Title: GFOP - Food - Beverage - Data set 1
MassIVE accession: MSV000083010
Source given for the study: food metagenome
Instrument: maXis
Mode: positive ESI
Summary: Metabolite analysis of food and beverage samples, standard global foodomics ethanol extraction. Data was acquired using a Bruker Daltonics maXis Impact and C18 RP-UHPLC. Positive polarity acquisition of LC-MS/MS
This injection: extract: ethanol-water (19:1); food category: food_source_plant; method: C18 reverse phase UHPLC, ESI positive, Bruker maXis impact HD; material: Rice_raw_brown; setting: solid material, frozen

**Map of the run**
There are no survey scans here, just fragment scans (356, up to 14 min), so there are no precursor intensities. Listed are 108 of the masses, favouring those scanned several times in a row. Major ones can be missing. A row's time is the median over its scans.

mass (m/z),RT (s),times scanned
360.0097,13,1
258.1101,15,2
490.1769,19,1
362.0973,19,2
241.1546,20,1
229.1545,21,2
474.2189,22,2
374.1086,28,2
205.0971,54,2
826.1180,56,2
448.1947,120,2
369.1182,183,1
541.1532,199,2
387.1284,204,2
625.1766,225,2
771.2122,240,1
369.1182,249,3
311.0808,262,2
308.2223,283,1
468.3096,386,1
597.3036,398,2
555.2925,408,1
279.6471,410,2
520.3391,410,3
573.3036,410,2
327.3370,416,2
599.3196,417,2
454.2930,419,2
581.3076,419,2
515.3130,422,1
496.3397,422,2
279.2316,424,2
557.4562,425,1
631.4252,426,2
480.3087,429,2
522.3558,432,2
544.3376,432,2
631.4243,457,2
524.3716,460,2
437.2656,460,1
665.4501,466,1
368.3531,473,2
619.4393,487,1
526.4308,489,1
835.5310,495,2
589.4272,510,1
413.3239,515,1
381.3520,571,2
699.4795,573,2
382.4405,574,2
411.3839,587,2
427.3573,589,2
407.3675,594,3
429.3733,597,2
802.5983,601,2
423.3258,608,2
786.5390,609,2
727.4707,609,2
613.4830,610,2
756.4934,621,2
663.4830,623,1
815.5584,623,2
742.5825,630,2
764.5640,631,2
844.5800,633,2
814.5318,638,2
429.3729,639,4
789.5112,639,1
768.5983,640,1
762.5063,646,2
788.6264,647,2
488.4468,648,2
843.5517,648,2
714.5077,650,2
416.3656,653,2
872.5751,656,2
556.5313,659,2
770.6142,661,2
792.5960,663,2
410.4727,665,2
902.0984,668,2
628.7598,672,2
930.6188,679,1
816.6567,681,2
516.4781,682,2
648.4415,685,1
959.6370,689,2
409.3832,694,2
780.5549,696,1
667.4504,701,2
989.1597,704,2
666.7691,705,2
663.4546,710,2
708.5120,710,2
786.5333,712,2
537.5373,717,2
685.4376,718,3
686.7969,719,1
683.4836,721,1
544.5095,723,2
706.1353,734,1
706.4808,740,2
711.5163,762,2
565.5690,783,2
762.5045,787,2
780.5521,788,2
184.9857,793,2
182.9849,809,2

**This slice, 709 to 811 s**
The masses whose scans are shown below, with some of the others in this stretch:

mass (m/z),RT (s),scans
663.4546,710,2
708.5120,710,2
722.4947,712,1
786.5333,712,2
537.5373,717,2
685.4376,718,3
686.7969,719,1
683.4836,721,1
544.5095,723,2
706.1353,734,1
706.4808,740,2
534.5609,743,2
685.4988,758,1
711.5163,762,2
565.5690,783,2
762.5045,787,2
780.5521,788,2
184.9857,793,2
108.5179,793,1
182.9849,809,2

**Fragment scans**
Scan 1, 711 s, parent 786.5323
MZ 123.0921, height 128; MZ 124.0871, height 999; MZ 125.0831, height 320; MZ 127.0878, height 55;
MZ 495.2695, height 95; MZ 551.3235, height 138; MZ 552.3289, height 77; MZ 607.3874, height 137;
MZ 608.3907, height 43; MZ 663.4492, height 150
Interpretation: Small ions: 124.0871 C6H10N3+, 123.0921 C7H11N2+.

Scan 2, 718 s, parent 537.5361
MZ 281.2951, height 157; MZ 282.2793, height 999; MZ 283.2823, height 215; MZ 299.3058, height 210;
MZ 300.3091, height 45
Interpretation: Tentatively N-[2-(hexadecanoylamino)ethyl]hexadecanamide, CCCCCCCCCCCCCCCC(=O)NCCNC(=O)CCCCCCCCCCCCCCC or a related isomer (C34H68N2O2, [M+H]+). Estimated probability 0.68.
Peak formulas, by exact mass: 281.2951 C18H37N2+; 282.2793 C18H36NO+; 299.3058 C18H39N2O+

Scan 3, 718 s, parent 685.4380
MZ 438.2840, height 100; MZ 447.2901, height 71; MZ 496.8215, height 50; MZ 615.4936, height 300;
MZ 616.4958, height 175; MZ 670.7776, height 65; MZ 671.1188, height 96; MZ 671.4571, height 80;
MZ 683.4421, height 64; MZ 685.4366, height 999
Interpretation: Tentative composition C42H63NaO4P+. This ion alone may not settle the call.

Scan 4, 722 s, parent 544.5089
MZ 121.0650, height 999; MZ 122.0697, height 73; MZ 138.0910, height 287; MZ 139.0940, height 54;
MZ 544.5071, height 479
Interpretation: Tentatively N-[2-(4-hydroxyphenyl)ethyl]octacosanamide, CCCCCCCCCCCCCCCCCCCCCCCCCCCC(=O)NCCc1ccc(O)cc1 or a related isomer (C36H65NO2, [M+H]+). Estimated probability 0.56. Class: Phenols.
Peak formulas, by exact mass: 121.0650 C8H9O+; 138.0910 C8H12NO+; 544.5071 precursor

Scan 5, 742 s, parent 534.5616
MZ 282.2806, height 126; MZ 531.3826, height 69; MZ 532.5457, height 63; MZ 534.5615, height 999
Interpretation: Tentative composition C36H72NO+.

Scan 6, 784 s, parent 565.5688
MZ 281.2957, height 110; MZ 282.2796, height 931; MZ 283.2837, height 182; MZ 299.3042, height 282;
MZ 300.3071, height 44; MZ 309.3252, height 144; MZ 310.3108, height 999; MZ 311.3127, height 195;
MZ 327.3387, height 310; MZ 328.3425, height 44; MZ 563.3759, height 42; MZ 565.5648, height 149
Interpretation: Tentative composition C36H73N2O2+. This scan alone may not settle the call. Estimated probability 0.65.
Chance of each structure for C36H72N2O2 [M+H]+: N-[2-(hexadecanoylamino)ethyl]octadecanamide, CCCCCCCCCCCCCCCCCC(=O)NCCNC(=O)CCCCCCCCCCCCCCC (16%); N-[4-(hexadecanoylamino)butyl]hexadecanamide, CCCCCCCCCCCCCCCC(=O)NCCCCNC(=O)CCCCCCCCCCCCCCC (10%); other (74%)
Peak formulas, by exact mass: 281.2957 C18H37N2+; 282.2796 C18H36NO+; 310.3108 C20H40NO+; 327.3387 C20H43N2O+; 565.5648 precursor

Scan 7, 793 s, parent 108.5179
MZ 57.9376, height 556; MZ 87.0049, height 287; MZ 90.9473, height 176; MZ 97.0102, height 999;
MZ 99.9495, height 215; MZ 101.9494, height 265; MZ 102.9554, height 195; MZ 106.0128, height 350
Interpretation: Likely inorganic or metal-containing ion. This scan alone may not settle the call. Estimated probability 0.78.

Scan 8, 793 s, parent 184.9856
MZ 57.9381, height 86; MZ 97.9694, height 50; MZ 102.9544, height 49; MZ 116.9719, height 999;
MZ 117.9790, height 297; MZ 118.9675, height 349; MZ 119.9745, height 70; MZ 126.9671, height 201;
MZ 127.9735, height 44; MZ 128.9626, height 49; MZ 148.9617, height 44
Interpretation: Likely inorganic or metal-containing ion. Estimated probability 0.80.

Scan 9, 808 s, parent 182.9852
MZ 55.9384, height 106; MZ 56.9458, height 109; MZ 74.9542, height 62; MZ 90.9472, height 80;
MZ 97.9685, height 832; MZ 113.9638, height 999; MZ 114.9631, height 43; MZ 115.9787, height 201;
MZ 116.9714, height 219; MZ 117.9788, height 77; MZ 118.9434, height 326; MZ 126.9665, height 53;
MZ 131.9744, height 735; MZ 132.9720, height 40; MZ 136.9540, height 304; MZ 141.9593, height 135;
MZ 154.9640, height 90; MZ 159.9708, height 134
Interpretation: Likely inorganic or metal-containing ion. Estimated probability 0.80.

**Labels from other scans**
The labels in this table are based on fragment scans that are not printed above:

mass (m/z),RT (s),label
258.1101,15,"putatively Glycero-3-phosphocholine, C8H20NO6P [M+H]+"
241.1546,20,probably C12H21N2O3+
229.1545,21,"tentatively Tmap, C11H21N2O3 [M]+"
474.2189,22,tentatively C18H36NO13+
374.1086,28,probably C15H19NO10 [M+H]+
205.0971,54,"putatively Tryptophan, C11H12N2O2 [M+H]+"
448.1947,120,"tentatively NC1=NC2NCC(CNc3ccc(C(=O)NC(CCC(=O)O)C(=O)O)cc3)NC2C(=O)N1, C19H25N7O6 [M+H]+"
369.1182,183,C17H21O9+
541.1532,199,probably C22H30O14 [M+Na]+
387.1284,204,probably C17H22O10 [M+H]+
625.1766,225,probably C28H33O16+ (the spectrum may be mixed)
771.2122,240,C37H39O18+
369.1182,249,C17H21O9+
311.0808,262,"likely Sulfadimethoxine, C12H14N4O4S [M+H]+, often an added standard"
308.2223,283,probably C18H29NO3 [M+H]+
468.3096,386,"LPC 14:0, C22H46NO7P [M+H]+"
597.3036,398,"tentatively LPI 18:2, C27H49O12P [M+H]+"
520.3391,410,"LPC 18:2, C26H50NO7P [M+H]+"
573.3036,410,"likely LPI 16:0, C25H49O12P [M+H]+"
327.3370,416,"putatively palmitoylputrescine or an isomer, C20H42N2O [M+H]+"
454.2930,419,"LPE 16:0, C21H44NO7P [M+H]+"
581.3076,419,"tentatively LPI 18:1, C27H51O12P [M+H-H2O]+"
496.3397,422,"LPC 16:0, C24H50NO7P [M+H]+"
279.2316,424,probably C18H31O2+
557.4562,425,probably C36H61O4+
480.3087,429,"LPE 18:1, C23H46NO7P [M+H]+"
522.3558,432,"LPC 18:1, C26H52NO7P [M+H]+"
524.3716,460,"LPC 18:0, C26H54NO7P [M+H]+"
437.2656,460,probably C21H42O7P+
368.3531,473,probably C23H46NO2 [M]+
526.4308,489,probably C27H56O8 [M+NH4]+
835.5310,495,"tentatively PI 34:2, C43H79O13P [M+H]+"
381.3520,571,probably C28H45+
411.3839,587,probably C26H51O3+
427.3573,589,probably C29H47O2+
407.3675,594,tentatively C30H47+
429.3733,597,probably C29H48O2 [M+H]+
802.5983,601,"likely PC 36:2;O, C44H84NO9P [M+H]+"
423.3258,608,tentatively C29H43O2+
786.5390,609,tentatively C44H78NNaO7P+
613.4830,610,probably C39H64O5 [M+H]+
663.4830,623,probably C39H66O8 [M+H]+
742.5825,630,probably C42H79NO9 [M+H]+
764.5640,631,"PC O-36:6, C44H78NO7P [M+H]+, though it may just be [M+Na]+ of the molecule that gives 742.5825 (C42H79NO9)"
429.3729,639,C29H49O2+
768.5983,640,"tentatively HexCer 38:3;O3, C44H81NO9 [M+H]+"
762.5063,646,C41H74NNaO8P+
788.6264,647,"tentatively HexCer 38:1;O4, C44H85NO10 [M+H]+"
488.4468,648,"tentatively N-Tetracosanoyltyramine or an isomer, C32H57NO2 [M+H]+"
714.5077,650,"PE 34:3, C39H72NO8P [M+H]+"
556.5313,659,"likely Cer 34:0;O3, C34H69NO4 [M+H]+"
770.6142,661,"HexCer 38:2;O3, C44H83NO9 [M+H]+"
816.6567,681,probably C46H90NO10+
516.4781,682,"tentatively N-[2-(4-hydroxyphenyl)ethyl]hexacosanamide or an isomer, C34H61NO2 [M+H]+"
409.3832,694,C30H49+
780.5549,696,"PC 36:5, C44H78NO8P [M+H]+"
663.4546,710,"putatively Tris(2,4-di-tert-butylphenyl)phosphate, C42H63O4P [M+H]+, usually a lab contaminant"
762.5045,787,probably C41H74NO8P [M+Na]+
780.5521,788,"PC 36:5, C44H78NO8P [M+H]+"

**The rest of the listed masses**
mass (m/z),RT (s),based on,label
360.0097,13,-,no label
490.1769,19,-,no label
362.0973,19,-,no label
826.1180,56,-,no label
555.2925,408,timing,probably [M+H-H2O]+ of the molecule that gives 573.3036 (likely LPI 16:0)
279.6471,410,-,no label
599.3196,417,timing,probably [M+H]+ of the molecule that gives 581.3076 (tentatively LPI 18:1)
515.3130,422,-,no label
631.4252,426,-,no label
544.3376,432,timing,probably [M+Na]+ of the molecule that gives 522.3558 (LPC 18:1)
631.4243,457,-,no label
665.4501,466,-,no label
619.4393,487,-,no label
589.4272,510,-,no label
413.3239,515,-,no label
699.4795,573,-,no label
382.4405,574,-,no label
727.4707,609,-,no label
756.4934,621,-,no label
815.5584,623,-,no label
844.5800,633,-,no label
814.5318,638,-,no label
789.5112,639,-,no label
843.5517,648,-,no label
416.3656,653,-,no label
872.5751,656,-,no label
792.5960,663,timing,probably [M+Na]+ of the molecule that gives 770.6142 (HexCer 38:2;O3)
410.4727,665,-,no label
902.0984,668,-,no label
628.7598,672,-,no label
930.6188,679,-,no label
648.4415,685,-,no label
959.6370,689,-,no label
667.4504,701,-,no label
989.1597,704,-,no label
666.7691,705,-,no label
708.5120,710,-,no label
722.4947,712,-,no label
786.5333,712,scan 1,no label
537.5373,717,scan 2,"tentatively N-[2-(hexadecanoylamino)ethyl]hexadecanamide or an isomer, C34H68N2O2 [M+H]+, usually a lab contaminant"
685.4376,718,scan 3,tentatively C42H63NaO4P+
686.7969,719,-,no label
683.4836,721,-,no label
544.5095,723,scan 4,"tentatively N-[2-(4-hydroxyphenyl)ethyl]octacosanamide or an isomer, C36H65NO2 [M+H]+"
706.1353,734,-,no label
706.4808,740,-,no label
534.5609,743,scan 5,tentatively C36H72NO+
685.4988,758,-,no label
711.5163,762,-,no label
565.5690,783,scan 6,tentatively C36H73N2O2+
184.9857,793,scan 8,probably an inorganic or metal-containing ion
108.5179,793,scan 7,probably an inorganic or metal-containing ion
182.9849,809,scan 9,probably an inorganic or metal-containing ion

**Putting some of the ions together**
- At 410 s, 2 masses probably come from one molecule, likely LPI 16:0 (C25H49O12P): 573.3036 [M+H]+ and 555.2925 [M+H-H2O]+.
- At 419 s, 2 masses probably come from one molecule, tentatively LPI 18:1 (C27H51O12P): 581.3076 [M+H-H2O]+ and 599.3196 [M+H]+.
- At 432 s, 2 masses probably come from one molecule, LPC 18:1 (C26H52NO7P): 522.3558 [M+H]+ and 544.3376 [M+Na]+.
- At 661 s, 2 masses probably come from one molecule, HexCer 38:2;O3 (C44H83NO9): 770.6142 [M+H]+ and 792.5960 [M+Na]+.